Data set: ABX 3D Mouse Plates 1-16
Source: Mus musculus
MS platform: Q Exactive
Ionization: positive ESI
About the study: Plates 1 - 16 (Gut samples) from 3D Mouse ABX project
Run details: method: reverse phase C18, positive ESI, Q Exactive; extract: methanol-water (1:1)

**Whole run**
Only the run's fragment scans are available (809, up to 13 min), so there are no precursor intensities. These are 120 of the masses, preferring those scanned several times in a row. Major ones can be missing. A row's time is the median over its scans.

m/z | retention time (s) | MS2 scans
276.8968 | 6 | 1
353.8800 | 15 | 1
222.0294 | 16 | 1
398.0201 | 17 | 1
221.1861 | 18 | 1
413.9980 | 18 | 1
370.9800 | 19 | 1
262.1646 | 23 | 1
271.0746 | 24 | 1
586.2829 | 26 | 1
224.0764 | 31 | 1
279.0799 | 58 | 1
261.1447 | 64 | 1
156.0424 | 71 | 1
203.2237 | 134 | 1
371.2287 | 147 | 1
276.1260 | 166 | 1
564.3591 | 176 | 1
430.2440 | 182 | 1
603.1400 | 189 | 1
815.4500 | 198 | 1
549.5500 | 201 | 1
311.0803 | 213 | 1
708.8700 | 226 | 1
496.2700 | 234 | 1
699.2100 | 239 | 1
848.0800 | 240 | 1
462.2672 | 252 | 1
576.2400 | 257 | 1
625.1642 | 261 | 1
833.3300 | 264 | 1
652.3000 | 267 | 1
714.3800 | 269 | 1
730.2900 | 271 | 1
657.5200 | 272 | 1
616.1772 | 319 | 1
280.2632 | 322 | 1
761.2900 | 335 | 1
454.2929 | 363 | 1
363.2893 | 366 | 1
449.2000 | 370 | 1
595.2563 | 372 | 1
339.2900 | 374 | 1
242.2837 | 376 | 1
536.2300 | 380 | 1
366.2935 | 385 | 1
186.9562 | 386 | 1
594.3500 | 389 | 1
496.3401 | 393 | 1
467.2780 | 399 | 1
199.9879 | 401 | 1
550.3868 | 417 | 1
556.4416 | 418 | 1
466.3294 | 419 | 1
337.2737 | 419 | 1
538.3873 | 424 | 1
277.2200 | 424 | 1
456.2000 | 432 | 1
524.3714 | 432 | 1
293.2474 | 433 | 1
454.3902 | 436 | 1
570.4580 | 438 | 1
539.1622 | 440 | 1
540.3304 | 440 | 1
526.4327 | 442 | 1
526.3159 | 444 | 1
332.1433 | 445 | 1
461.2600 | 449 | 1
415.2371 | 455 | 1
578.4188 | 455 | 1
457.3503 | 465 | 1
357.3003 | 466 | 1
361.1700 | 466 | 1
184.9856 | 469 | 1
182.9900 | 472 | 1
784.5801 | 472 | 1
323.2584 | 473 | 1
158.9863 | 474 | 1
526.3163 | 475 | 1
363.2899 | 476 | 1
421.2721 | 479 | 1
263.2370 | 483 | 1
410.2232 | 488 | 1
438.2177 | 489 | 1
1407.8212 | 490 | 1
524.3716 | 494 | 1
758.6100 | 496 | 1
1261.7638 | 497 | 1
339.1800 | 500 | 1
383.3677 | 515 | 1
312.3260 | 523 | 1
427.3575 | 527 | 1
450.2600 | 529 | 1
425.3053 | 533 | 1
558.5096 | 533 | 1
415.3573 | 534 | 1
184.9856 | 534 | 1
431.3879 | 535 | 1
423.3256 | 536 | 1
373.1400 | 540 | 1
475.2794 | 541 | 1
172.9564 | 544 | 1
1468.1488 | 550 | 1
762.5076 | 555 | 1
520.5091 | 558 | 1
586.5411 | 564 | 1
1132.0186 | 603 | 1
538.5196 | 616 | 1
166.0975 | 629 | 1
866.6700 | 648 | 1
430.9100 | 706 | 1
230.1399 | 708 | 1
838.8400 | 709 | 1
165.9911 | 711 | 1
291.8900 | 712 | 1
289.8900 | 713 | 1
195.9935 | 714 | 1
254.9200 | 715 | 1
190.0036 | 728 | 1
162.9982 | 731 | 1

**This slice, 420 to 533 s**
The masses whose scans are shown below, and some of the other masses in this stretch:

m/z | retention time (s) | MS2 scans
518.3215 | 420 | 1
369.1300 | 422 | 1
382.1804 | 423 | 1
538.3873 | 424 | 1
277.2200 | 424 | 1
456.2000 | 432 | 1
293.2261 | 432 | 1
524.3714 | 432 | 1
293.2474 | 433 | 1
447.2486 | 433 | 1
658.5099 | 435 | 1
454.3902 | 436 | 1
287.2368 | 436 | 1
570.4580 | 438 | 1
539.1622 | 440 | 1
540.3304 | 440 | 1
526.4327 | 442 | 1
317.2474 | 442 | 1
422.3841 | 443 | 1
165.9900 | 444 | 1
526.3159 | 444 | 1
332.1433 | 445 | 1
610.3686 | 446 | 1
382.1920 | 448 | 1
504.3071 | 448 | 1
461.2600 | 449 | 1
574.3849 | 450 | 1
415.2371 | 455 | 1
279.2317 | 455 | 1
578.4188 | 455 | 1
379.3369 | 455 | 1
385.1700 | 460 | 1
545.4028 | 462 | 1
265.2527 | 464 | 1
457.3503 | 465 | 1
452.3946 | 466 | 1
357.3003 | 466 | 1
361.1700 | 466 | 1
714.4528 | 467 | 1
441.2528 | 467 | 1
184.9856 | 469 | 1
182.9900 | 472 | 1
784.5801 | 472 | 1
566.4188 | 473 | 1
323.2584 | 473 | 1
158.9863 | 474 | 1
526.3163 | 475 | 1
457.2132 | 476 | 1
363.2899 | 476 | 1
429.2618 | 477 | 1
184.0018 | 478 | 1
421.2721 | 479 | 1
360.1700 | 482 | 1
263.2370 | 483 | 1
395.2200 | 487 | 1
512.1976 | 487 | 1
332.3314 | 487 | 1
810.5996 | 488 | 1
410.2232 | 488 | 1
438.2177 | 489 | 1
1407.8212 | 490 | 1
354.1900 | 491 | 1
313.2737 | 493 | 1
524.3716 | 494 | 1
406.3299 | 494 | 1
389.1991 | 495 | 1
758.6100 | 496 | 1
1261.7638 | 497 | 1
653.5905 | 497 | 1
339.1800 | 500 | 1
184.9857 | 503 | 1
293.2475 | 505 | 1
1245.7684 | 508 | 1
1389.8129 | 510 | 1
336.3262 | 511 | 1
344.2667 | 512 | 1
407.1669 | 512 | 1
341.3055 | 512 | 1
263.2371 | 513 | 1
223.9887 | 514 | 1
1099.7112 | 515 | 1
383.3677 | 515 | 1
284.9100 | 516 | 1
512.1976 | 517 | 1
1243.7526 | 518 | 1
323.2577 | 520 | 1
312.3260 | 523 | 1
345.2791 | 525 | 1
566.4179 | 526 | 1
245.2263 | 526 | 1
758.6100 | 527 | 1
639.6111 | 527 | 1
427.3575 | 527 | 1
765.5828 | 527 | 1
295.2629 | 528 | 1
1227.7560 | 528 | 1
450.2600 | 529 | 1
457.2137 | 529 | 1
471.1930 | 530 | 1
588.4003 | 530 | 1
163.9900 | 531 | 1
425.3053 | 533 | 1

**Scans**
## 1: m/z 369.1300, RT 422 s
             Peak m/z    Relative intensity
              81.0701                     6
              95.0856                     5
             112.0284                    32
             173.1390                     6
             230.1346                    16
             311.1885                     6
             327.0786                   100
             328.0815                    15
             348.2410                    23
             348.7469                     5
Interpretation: Fragments with one fitting formula: 95.0856 C7H11+, 81.0701 C6H9+.

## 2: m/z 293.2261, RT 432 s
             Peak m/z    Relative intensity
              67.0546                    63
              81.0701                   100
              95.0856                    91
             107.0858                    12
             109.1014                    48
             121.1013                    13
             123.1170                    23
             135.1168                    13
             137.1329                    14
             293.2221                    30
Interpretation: Composition C22H29+; not identified further.
Peaks:
- 137.1329: C10H17+
- 135.1168: C10H15+
- 123.1170: C9H15+
- 121.1013: C9H13+
- 109.1014: C8H13+
- 107.0858: C8H11+
- 95.0856: C7H11+
- 81.0701: C6H9+
- 67.0546: C5H7+
Candidates for C22H30O [M+H-H2O]+, with the chance of each:
- Desogestrel, C#CC1(O)CCC2C3CCC4=CCCCC4C3C(=C)CC21CC, p=0.11
- not listed, p=0.89

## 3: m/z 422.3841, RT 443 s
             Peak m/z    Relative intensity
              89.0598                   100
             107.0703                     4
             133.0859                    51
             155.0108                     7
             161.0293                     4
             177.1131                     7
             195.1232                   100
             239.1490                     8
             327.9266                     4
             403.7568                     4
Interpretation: Ion C23H52NO5+, likely [M+NH4]+ of C23H48O5; structure open.
Peaks:
- 195.1232: C8H19O5+
- 107.0703: C4H11O3+
Candidates for C23H48O5 [M+NH4]+, with the chance of each:
- 2-[2-[2-(2-pentadecoxyethoxy)ethoxy]ethoxy]ethanol, CCCCCCCCCCCCCCCOCCOCCOCCOCCO, p=0.48
- not listed, p=0.52

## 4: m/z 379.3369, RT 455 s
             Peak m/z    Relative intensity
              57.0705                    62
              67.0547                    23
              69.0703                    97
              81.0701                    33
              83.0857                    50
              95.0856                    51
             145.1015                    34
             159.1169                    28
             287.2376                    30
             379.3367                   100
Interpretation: Composition C28H43+; not identified further.
Peaks:
- 379.3367: precursor
- 159.1169: C12H15+
- 145.1015: C11H13+
- 95.0856: C7H11+
- 83.0857: C6H11+
- 81.0701: C6H9+
- 69.0703: C5H9+
- 67.0547: C5H7+
- 57.0705: C4H9+
Candidates, with the chance of each:
- Ergosterol, CC(C)C(C)C=CC(C)C1CCC2C3=CC=C4CC(O)CCC4(C)C3CCC21C as [M+H-H2O]+, p=0.26
- CC(C)C(C)C=CC(C)C1CCC2C3C(O)C=C4CC(O)CCC4(C)C3CCC12C as [M+H-2H2O]+, p=0.08
- CC1=C(C=CC2=CCCC3(C)C2CCC3C(C)C=CC(C)C(C)C)CC(O)CC1 as [M+H-H2O]+, p=0.04
- ergosta-7,22-diene-3beta,6beta-diol, CC(C)C(C)C=CC(C)C1CCC2C3=CC(O)C4CC(O)CCC4(C)C3CCC21C as [M+H-2H2O]+, p=0.03
- not listed, p=0.59

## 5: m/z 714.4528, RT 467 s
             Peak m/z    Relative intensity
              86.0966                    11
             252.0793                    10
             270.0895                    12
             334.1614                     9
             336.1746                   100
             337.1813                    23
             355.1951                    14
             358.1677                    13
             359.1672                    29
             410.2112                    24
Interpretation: Fragments with one fitting formula: 86.0966 C5H12N+.

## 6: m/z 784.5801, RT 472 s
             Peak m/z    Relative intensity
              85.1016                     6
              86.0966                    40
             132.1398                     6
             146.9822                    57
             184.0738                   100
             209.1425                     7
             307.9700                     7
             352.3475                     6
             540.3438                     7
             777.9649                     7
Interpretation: Composition C42H84NNaO8P+; not identified further. Likely class: Glycerophospholipids.
Peaks:
- 540.3438: C27H52NNaO6P+
- 146.9822: C2H5NaO4P+
- 86.0966: C5H12N+
- 85.1016: C6H13+

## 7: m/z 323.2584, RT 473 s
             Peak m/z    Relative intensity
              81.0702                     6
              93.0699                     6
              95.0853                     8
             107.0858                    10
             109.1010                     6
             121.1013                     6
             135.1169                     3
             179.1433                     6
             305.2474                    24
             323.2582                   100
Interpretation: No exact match. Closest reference: FA 18:1 ([M+H-H2O]+ 265.2526), shifted by +58.0055 (+C2H2O2). 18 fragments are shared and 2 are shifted. That gives C20H35O3+. The scaffold is a hypothesis.
Peaks:
- 323.2582: precursor
- 305.2474: C20H33O2+ (loss of H2O)
- 135.1169: C10H15+
- 121.1013: C9H13+
- 109.1010: C8H13+
- 107.0858: C8H11+
- 95.0853: C7H11+
- 93.0699: C7H9+
- 81.0702: C6H9+

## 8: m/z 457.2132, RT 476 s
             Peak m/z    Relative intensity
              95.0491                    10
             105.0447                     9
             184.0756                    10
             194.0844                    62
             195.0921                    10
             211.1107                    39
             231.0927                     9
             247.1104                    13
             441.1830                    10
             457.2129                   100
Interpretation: [M+H]+ of C29H24N6, probably Sudan Black B, CC1(C)Nc2cccc3c(N=Nc4ccc(N=Nc5ccccc5)c5ccccc45)ccc(c23)N1.
Peaks:
- 457.2129: precursor
- 441.1830: C28H21N6+ (loss of CH4)
- 247.1104: C16H13N3+•
- 231.0927: C16H11N2+ (*c1ccc(N=Nc2ccccc2)c2ccccc12)
- 211.1107: C13H13N3+•
- 195.0921: C13H11N2+
- 194.0844: C13H10N2+•
- 184.0756: C10H8N4+•
- 105.0447: C6H5N2+ (*N=Nc1ccccc1)
Candidates for C29H24N6 [M+H]+, with the chance of each:
- Sudan Black B, CC1(C)Nc2cccc3c(N=Nc4ccc(N=Nc5ccccc5)c5ccccc45)ccc(c23)N1, p=0.77
- CC1(C)Nc2cccc3ccc(N=Nc4ccc(N=Nc5ccccc5)c5ccccc45)c(c23)N1, p=0.03
- not listed, p=0.20

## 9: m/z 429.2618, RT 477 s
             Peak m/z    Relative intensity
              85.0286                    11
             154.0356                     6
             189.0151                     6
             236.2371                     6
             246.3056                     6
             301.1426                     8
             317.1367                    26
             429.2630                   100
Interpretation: Tentative composition C24H38NaO5+.
Peaks:
- 429.2630: precursor
- 317.1367: C16H22NaO5+
- 301.1426: C16H22NaO4+
- 189.0151: C8H6NaO4+
- 85.0286: C4H5O2+

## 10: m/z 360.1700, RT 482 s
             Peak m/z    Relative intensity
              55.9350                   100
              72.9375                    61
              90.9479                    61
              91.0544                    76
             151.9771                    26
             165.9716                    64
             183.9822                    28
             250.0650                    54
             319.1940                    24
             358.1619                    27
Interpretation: Fragments with one fitting formula: 91.0544 C7H7+. Often a marker: 91.0544 (benzyl or tropylium); isomers are possible.

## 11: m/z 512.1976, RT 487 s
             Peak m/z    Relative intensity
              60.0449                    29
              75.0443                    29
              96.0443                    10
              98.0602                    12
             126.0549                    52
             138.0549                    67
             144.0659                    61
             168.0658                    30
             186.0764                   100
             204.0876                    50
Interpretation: Composition C20H34NO14+; not identified further. Likely class: Organooxygen compounds. Possibly formed in the source.
Peaks:
- 204.0876: C8H14NO5+
- 186.0764: C8H12NO4+
- 168.0658: C8H10NO3+
- 144.0659: C6H10NO3+
- 138.0549: C7H8NO2+
- 126.0549: C6H8NO2+
- 98.0602: C5H8NO+
- 96.0443: C5H6NO+
- 75.0443: C3H7O2+
- 60.0449: C2H6NO+

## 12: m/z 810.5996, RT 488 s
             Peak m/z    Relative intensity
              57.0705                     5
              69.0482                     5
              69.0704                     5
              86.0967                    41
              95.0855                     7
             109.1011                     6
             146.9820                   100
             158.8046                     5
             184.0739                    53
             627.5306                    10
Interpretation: Formula C44H86NO8P ([M+Na]+), rings plus double bonds: 3. No structure assigned.
Peaks:
- 627.5306: C39H72NaO4+
- 146.9820: C2H5NaO4P+
- 109.1011: C8H13+
- 95.0855: C7H11+
- 86.0967: C5H12N+
- 69.0704: C5H9+
- 57.0705: C4H9+

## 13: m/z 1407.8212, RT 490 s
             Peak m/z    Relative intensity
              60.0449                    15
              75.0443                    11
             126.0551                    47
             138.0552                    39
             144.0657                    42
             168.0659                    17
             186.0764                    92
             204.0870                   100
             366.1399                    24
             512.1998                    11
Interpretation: Composition C66H123N2O29+; not identified further.
Peaks:
- 366.1399: C14H24NO10+
- 204.0870: C8H14NO5+
- 186.0764: C8H12NO4+
- 168.0659: C8H10NO3+
- 144.0657: C6H10NO3+
- 138.0552: C7H8NO2+
- 126.0551: C6H8NO2+
- 75.0443: C3H7O2+
- 60.0449: C2H6NO+

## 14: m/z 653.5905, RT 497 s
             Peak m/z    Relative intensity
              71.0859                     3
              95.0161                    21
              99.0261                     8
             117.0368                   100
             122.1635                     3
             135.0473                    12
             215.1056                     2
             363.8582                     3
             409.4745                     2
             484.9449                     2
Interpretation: Formula candidates: C41H81O3S+, score 0.44.

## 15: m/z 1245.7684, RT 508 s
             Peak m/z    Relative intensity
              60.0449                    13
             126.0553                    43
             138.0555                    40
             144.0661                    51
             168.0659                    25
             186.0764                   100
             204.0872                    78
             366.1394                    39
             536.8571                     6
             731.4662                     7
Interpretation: Ion C60H113N2O24+, likely [M+H]+ of C60H112N2O24; structure open. Likely class: Sphingolipids.
Peaks:
- 366.1394: C14H24NO10+
- 204.0872: C8H14NO5+
- 186.0764: C8H12NO4+
- 168.0659: C8H10NO3+
- 144.0661: C6H10NO3+
- 138.0555: C7H8NO2+
- 126.0553: C6H8NO2+
- 60.0449: C2H6NO+
Candidates for C60H112N2O24 [M+H]+, with the chance of each:
- GA1 t18:0/16:0, CCCCCCCCCCCCCCCC(=O)NC(COC1OC(CO)C(OC2OC(CO)C(OC3OC(CO)C(O)C(OC4OC(CO)C(O)C(O)C4O)C3NC(C)=O)C(O)C2O)C(O)C1O)C(O)C(O)CCCCCCCCCCCCCC, p=0.10
- Gb4Cer t18:0/16:0, CCCCCCCCCCCCCCCC(=O)NC(COC1OC(CO)C(OC2OC(CO)C(OC3OC(CO)C(O)C(OC4OC(CO)C(O)C(O)C4NC(C)=O)C3O)C(O)C2O)C(O)C1O)C(O)C(O)CCCCCCCCCCCCCC, p=0.07
- iGb4Cer t18:0/16:0, CCCCCCCCCCCCCCCC(=O)NC(COC1OC(CO)C(OC2OC(CO)C(O)C(OC3OC(CO)C(O)C(OC4OC(CO)C(O)C(O)C4NC(C)=O)C3O)C2O)C(O)C1O)C(O)C(O)CCCCCCCCCCCCCC, p=0.07
- not listed, p=0.76

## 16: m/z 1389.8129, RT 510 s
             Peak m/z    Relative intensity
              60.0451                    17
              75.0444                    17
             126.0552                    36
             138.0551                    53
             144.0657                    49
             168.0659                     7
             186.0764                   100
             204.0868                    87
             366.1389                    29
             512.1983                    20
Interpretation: Ion C66H121N2O28+, likely [M+H]+ of C66H120N2O28; structure open. Likely class: Sphingolipids.
Peaks:
- 512.1983: C20H34NO14+
- 366.1389: C14H24NO10+
- 204.0868: C8H14NO5+
- 186.0764: C8H12NO4+
- 168.0659: C8H10NO3+
- 144.0657: C6H10NO3+
- 138.0551: C7H8NO2+
- 126.0552: C6H8NO2+
- 75.0444: C3H7O2+
- 60.0451: C2H6NO+

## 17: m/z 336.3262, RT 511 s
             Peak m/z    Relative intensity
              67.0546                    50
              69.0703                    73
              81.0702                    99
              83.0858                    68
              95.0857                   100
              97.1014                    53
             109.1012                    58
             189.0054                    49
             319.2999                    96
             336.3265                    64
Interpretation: A weak lead: FA 22:2 amide, C22H41NO, [M+H]+.
Peaks:
- 336.3265: precursor
- 319.2999: C22H39O+ (loss of NH3)
- 109.1012: C8H13+
- 97.1014: C7H13+
- 95.0857: C7H11+
- 83.0858: C6H11+
- 81.0702: C6H9+
- 69.0703: C5H9+
- 67.0546: C5H7+

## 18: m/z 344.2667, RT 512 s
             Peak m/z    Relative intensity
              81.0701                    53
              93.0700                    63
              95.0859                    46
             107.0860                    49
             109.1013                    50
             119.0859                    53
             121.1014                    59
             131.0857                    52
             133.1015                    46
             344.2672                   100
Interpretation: Composition C23H35O2+; not identified further. The selected precursor is its M+1 isotope peak.

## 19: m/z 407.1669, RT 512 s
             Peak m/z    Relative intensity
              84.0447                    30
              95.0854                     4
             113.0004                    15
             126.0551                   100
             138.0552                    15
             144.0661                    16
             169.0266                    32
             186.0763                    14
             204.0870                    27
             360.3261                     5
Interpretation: Tentative composition C16H27N2O10+.
Peaks:
- 204.0870: C8H14NO5+
- 186.0763: C8H12NO4+
- 144.0661: C6H10NO3+
- 138.0552: C7H8NO2+
- 126.0551: C6H8NO2+
- 84.0447: C4H6NO+
Candidates for C16H28N2O11 [M+H-H2O]+, with the chance of each:
- NAGOS-2, CC(=O)NC1C(O)OC(CO)C(OC2OC(CO)C(O)C(O)C2NC(C)=O)C1O, p=0.36
- GlcpNAc-(1->3)-GalpNAc, CC(=O)NC1C(OC2C(O)C(CO)OC(O)C2NC(C)=O)OC(CO)C(O)C1O, p=0.08
- CC(=O)NC1C(O)OC(COC2OC(CO)C(O)C(O)C2NC(C)=O)C(O)C1O, p=0.04
- not listed, p=0.52

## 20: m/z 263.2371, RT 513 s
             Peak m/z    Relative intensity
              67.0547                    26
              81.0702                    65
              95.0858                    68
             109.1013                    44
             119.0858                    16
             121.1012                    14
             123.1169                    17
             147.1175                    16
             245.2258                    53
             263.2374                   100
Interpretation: Composition C18H31O+; not identified further. Likely class: Fatty Acyls.
Peaks:
- 263.2374: precursor
- 245.2258: C18H29+ (loss of H2O)
- 147.1175: C11H15+
- 123.1169: C9H15+
- 121.1012: C9H13+
- 119.0858: C9H11+
- 109.1013: C8H13+
- 95.0858: C7H11+
- 81.0702: C6H9+
- 67.0547: C5H7+

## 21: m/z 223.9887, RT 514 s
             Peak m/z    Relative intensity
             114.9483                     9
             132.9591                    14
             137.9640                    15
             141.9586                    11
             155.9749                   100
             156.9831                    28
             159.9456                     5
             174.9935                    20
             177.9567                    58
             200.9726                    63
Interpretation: Likely inorganic or metal-containing ion.

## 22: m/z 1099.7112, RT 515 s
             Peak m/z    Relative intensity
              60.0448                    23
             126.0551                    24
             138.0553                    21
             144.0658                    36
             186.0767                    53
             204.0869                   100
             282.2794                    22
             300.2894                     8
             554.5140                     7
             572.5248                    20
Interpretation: Tentative composition C54H103N2O20+.
Peaks:
- 300.2894: C18H38NO2+
- 282.2794: C18H36NO+
- 204.0869: C8H14NO5+
- 186.0767: C8H12NO4+
- 144.0658: C6H10NO3+
- 138.0553: C7H8NO2+
- 126.0551: C6H8NO2+
- 60.0448: C2H6NO+

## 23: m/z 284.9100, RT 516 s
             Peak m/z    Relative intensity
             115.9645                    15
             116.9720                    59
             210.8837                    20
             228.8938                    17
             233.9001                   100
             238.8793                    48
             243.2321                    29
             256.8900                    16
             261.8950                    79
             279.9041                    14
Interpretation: Likely inorganic or metal-containing ion.

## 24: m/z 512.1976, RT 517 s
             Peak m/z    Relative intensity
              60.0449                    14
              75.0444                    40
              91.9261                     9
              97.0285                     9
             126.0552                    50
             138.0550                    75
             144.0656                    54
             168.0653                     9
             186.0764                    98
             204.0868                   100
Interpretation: Likely Glycan Le-A Trisaccharide, CC(=O)NC1C(O)OC(CO)C(OC2OC(C)C(O)C(O)C2O)C1OC1OC(CO)C(O)C(O)C1O or a close isomer (C20H35NO15, [M+H-H2O]+).
Peaks:
- 204.0868: C8H14NO5+
- 186.0764: C8H12NO4+
- 168.0653: C8H10NO3+
- 144.0656: C6H10NO3+
- 138.0550: C7H8NO2+
- 126.0552: C6H8NO2+
- 97.0285: C5H5O2+
- 75.0444: C3H7O2+
- 60.0449: C2H6NO+

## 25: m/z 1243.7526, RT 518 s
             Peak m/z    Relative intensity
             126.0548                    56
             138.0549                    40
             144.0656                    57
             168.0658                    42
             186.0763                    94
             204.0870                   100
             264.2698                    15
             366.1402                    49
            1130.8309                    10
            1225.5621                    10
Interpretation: [M+H]+ of C60H110N2O24; a weak lead is iGb4Cer t18:0/16:1, CCCCCCC=CCCCCCCCC(=O)NC(COC1OC(CO)C(OC2OC(CO)C(O)C(OC3OC(CO)C(O)C(OC4OC(CO)C(O)C(O)C4NC(C)=O)C3O)C2O)C(O)C1O)C(O)C(O)CCCCCCCCCCCCCC or something close to it. Likely class: Sphingolipids.
Peaks:
- 366.1402: C14H24NO10+
- 264.2698: C18H34N+
- 204.0870: C8H14NO5+
- 186.0763: C8H12NO4+
- 168.0658: C8H10NO3+
- 144.0656: C6H10NO3+
- 138.0549: C7H8NO2+
- 126.0548: C6H8NO2+

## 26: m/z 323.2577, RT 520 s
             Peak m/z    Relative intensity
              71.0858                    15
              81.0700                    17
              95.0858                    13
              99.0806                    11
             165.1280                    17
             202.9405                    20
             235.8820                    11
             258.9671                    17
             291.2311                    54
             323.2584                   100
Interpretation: Tentative composition C20H35O3+.
Peaks:
- 323.2584: precursor
- 291.2311: C19H31O2+ (loss of CH4O)
- 165.1280: C11H17O+
- 99.0806: C6H11O+
- 95.0858: C7H11+
- 81.0700: C6H9+
- 71.0858: C5H11+

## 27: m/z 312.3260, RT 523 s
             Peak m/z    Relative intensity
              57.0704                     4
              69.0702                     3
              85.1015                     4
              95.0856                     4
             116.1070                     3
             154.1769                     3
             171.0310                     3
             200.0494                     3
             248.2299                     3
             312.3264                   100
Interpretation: Composition C20H42NO+; not identified further.
Peaks:
- 312.3264: precursor
- 116.1070: C6H14NO+
- 95.0856: C7H11+
- 85.1015: C6H13+
- 69.0702: C5H9+
- 57.0704: C4H9+
Candidates for C20H41NO [M+H]+, with the chance of each:
- Icosanamide, CCCCCCCCCCCCCCCCCCCC(N)=O, p=0.16
- not listed, p=0.84

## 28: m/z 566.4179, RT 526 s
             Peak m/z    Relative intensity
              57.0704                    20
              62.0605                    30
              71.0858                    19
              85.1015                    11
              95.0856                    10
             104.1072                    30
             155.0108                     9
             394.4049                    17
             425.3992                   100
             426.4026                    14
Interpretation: Composition C29H61NO7P+; not identified further.
Peaks:
- 425.3992: C27H53O3+
- 394.4049: C26H52NO+
- 155.0108: C3H8O5P+
- 104.1072: C5H14NO+
- 95.0856: C7H11+
- 85.1015: C6H13+
- 71.0858: C5H11+
- 62.0605: C2H8NO+
- 57.0704: C4H9+

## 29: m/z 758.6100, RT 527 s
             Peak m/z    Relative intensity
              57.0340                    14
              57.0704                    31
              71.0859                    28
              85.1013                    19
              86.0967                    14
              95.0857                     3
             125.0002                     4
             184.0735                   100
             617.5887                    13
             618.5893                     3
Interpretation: Formula candidates: C50H80NO4+, score 0.19. Fragments with one fitting formula: 86.0967 C5H12N+, 85.1013 C6H13+, 71.0859 C5H11+, 57.0704 C4H9+, 57.0340 C3H5O+.

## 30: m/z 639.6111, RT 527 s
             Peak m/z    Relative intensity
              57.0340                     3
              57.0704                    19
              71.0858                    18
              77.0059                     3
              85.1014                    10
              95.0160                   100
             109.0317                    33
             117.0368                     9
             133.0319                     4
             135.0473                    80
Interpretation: Formula candidates: C41H83O2S+, score 0.20. Fragments with one fitting formula: 85.1014 C6H13+, 71.0858 C5H11+, 57.0704 C4H9+.

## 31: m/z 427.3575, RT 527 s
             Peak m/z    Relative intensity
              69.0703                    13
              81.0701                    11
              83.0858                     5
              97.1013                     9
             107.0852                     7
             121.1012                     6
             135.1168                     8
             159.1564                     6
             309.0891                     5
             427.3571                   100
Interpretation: Tentative composition C29H47O2+.
Peaks:
- 427.3571: precursor
- 135.1168: C10H15+
- 121.1012: C9H13+
- 107.0852: C8H11+
- 97.1013: C7H13+
- 83.0858: C6H11+
- 81.0701: C6H9+
- 69.0703: C5H9+
Candidates for C29H46O2 [M+H]+, with the chance of each:
- C=CC(CCC(C)C1CCC2C3CC(=O)C4CC(=O)CCC4(C)C3CCC12C)C(C)C, p=0.16
- CC(C)CC(O)CC(C)C1CCC2C3CC=C4C5(CC5)C(=O)CCC4(C)C3CCC12C, p=0.09
- CC(C)=CCC(O)C(C)C1CCC2C3CC=C4C(C)(C)C(=O)CCC4(C)C3CCC12C, p=0.04
- not listed, p=0.71

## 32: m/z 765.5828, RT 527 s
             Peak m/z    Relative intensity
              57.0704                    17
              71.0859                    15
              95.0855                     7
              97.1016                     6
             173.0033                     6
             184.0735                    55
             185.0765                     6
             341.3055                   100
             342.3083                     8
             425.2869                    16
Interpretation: Fragments with one fitting formula: 97.1016 C7H13+, 95.0855 C7H11+, 71.0859 C5H11+, 57.0704 C4H9+.

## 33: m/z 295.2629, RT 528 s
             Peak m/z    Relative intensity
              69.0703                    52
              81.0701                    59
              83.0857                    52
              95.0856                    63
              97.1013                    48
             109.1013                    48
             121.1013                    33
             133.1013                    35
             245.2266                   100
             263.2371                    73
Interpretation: A weak lead: FA 18:1;O methyl ester, C19H36O3, [M+H-H2O]+.
Peaks:
- 263.2371: C18H31O+ (loss of CH4O)
- 245.2266: C18H29+
- 133.1013: C10H13+
- 121.1013: C9H13+
- 109.1013: C8H13+
- 97.1013: C7H13+
- 95.0856: C7H11+
- 83.0857: C6H11+
- 81.0701: C6H9+
- 69.0703: C5H9+

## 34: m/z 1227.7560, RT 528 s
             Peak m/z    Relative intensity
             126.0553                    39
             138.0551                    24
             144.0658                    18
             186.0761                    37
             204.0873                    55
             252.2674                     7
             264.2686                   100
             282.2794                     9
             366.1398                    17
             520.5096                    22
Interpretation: Ion C60H111N2O23+, likely [M+H]+ of C60H110N2O23; structure open.
Peaks:
- 366.1398: C14H24NO10+
- 282.2794: C18H36NO+
- 264.2686: C18H34N+
- 204.0873: C8H14NO5+
- 186.0761: C8H12NO4+
- 144.0658: C6H10NO3+
- 138.0551: C7H8NO2+
- 126.0553: C6H8NO2+
Candidates for C60H110N2O23 [M+H]+, with the chance of each:
- Gb4Cer d18:1/16:0, CCCCCCCCCCCCCC=CC(O)C(COC1OC(CO)C(OC2OC(CO)C(OC3OC(CO)C(O)C(OC4OC(CO)C(O)C(O)C4NC(C)=O)C3O)C(O)C2O)C(O)C1O)NC(=O)CCCCCCCCCCCCCCC, p=0.22
- iGb4Cer d18:1/16:0, CCCCCCCCCCCCCC=CC(O)C(COC1OC(CO)C(OC2OC(CO)C(O)C(OC3OC(CO)C(O)C(OC4OC(CO)C(O)C(O)C4NC(C)=O)C3O)C2O)C(O)C1O)NC(=O)CCCCCCCCCCCCCCC, p=0.04
- CCCCCCCCCCCCCC=CC(O)C(COC1OC(CO)C(OC2OC(CO)C(OC3OC(CO)C(O)C(O)C3NC(C)=O)C(OC3OC(CO)C(O)C(O)C3O)C2O)C(O)C1O)NC(=O)CCCCCCCCCCCCCCC, p=0.04
- CCCCCCCCCCCCCC=CC(O)C(COC1OC(CO)C(OC2OC(COC3OC(CO)C(O)C(O)C3NC(C)=O)C(O)C(OC3OC(CO)C(O)C(O)C3O)C2O)C(O)C1O)NC(=O)CCCCCCCCCCCCCCC, p=0.04
- not listed, p=0.66

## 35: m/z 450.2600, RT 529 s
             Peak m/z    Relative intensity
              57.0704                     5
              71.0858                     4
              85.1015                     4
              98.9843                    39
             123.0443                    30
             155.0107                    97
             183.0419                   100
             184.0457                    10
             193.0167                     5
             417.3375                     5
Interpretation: Formula candidates: C21H41NO7P+, score 0.13. Fragments with one fitting formula: 123.0443 C7H7O2+, 57.0704 C4H9+.

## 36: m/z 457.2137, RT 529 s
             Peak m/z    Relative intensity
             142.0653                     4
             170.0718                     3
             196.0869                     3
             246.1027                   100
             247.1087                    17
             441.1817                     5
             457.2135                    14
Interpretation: Tentatively Sudan Black B, CC1(C)Nc2cccc3c(N=Nc4ccc(N=Nc5ccccc5)c5ccccc45)ccc(c23)N1 (C29H24N6, [M+H]+).
Peaks:
- 457.2135: precursor
- 441.1817: C28H21N6+ (loss of CH4)
- 246.1027: C16H12N3+
- 142.0653: C10H8N+
Candidates for C29H24N6 [M+H]+, with the chance of each:
- Sudan Black B, CC1(C)Nc2cccc3c(N=Nc4ccc(N=Nc5ccccc5)c5ccccc45)ccc(c23)N1, p=0.68
- CC1(C)Nc2cccc3ccc(N=Nc4ccc(N=Nc5ccccc5)c5ccccc45)c(c23)N1, p=0.08
- not listed, p=0.24

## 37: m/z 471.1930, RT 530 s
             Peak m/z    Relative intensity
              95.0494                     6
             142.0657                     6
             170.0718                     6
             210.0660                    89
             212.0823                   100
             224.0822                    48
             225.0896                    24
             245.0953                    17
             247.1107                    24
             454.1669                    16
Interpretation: Mass differences fit NH3 to 454.1669. Fragments with one fitting formula: 142.0657 C10H8N+, 95.0494 C6H7O+.

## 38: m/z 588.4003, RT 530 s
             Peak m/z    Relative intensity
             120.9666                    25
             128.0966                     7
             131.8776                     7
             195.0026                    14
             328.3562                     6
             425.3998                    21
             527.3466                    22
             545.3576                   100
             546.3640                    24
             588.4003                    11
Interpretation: A weak lead: LPE 24:0, C29H60NO7P, [M+Na]+.
Peaks:
- 588.4003: precursor
- 545.3576: C27H55NaO7P+ (loss of C2H5N)
- 527.3466: C27H53NaO6P+ (loss of C2H7NO)
- 425.3998: C27H53O3+
- 195.0026: C3H9NaO6P+

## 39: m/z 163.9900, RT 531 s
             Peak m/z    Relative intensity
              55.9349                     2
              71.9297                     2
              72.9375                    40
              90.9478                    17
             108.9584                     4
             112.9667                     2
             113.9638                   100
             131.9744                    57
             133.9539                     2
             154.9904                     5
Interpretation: Likely inorganic or metal-containing ion.

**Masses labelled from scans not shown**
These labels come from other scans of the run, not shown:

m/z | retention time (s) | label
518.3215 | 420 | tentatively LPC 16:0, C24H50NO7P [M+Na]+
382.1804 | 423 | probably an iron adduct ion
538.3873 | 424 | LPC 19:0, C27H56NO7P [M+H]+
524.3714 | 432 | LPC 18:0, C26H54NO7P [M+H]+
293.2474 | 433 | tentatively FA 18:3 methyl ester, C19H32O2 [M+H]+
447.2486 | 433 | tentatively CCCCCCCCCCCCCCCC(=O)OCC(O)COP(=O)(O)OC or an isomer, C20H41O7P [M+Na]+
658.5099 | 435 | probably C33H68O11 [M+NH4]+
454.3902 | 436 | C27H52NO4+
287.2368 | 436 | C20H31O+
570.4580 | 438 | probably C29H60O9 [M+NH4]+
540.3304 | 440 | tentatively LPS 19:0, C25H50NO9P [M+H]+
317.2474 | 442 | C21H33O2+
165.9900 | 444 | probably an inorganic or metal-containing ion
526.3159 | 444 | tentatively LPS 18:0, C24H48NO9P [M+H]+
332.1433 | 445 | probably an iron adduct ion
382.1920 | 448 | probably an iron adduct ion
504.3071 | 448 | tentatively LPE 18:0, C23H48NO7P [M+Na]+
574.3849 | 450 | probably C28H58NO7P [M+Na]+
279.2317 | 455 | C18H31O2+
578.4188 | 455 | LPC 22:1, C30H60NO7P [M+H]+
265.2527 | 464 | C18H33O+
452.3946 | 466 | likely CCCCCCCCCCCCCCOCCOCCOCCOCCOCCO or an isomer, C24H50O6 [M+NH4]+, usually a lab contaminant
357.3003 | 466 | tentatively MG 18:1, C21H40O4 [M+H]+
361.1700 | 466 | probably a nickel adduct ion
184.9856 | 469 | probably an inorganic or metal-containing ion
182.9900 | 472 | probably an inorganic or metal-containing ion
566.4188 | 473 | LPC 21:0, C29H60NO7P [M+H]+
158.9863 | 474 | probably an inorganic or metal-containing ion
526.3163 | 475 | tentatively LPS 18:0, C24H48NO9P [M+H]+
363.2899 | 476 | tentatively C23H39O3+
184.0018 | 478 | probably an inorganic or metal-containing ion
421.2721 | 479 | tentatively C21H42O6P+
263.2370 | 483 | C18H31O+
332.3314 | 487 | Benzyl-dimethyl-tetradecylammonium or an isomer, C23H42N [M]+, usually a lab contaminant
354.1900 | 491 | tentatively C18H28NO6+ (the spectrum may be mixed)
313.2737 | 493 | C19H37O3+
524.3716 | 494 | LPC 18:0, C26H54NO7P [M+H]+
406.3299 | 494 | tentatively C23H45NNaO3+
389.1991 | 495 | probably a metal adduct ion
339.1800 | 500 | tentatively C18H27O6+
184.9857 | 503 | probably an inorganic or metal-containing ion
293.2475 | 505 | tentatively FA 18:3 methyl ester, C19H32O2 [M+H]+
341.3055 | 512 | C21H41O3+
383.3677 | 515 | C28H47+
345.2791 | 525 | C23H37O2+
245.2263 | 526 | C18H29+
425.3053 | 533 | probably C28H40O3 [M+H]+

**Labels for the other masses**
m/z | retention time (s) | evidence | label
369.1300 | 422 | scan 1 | not assigned
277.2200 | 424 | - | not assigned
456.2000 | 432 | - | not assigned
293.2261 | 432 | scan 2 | C22H29+
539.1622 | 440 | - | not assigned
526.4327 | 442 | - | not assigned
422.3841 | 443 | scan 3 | probably C23H48O5 [M+NH4]+
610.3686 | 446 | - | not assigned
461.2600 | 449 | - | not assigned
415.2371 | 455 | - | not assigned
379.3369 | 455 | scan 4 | C28H43+
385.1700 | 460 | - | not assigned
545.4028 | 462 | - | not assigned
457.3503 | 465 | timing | probably [M+Na]+ of the molecule that gives 452.3946 (likely CCCCCCCCCCCCCCOCCOCCOCCOCCOCCO or an isomer), usually a lab contaminant
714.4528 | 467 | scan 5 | not assigned
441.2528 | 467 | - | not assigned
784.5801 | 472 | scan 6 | C42H84NNaO8P+
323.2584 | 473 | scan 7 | C20H35O3+
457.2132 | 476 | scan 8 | likely Sudan Black B, C29H24N6 [M+H]+, usually a lab contaminant
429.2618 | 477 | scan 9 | tentatively C24H38NaO5+
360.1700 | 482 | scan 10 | not assigned
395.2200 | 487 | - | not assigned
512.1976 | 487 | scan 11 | C20H34NO14+
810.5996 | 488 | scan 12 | probably C44H86NO8P [M+Na]+
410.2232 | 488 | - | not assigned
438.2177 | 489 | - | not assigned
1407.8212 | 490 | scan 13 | C66H123N2O29+
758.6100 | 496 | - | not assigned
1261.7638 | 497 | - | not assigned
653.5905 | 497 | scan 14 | not assigned
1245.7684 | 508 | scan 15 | probably C60H112N2O24 [M+H]+
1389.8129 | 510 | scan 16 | probably C66H120N2O28 [M+H]+
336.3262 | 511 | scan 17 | tentatively FA 22:2 amide, C22H41NO [M+H]+, usually a lab contaminant
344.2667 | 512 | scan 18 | perhaps an isotope peak of C23H35O2+
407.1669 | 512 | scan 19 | tentatively C16H27N2O10+
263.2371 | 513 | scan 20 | C18H31O+
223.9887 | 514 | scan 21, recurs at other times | probably an inorganic or metal-containing ion (perhaps background, or a peak's tail)
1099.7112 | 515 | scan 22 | tentatively C54H103N2O20+
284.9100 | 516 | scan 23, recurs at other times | probably an inorganic or metal-containing ion (perhaps background, or a peak's tail)
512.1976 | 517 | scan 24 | likely Glycan Le-A Trisaccharide or an isomer, C20H35NO15 [M+H-H2O]+
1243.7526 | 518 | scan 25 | tentatively iGb4Cer t18:0/16:1 or an isomer, C60H110N2O24 [M+H]+
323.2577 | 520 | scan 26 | tentatively C20H35O3+
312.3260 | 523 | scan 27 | C20H42NO+
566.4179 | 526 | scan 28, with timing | probably [M+H]+ of the molecule that gives 588.4003 (tentatively LPE 24:0)
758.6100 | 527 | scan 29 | not assigned
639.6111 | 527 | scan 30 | not assigned
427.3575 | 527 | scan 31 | tentatively C29H47O2+
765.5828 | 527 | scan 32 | not assigned
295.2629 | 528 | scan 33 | tentatively FA 18:1;O methyl ester, C19H36O3 [M+H-H2O]+
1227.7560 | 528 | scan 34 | probably C60H110N2O23 [M+H]+
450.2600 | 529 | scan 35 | not assigned
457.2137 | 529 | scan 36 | tentatively Sudan Black B, C29H24N6 [M+H]+, usually a lab contaminant
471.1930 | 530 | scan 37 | not assigned
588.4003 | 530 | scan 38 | tentatively LPE 24:0, C29H60NO7P [M+Na]+
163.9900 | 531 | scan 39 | probably an inorganic or metal-containing ion

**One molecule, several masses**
- At 466 s, 2 masses probably come from one molecule, likely CCCCCCCCCCCCCCOCCOCCOCCOCCOCCO or an isomer (C24H50O6), usually a lab contaminant: 452.3946 [M+NH4]+ and 457.3503 [M+Na]+.
- At 530 s, 2 masses probably come from one molecule, tentatively LPE 24:0 (C29H60NO7P): 588.4003 [M+Na]+ and 566.4179 [M+H]+.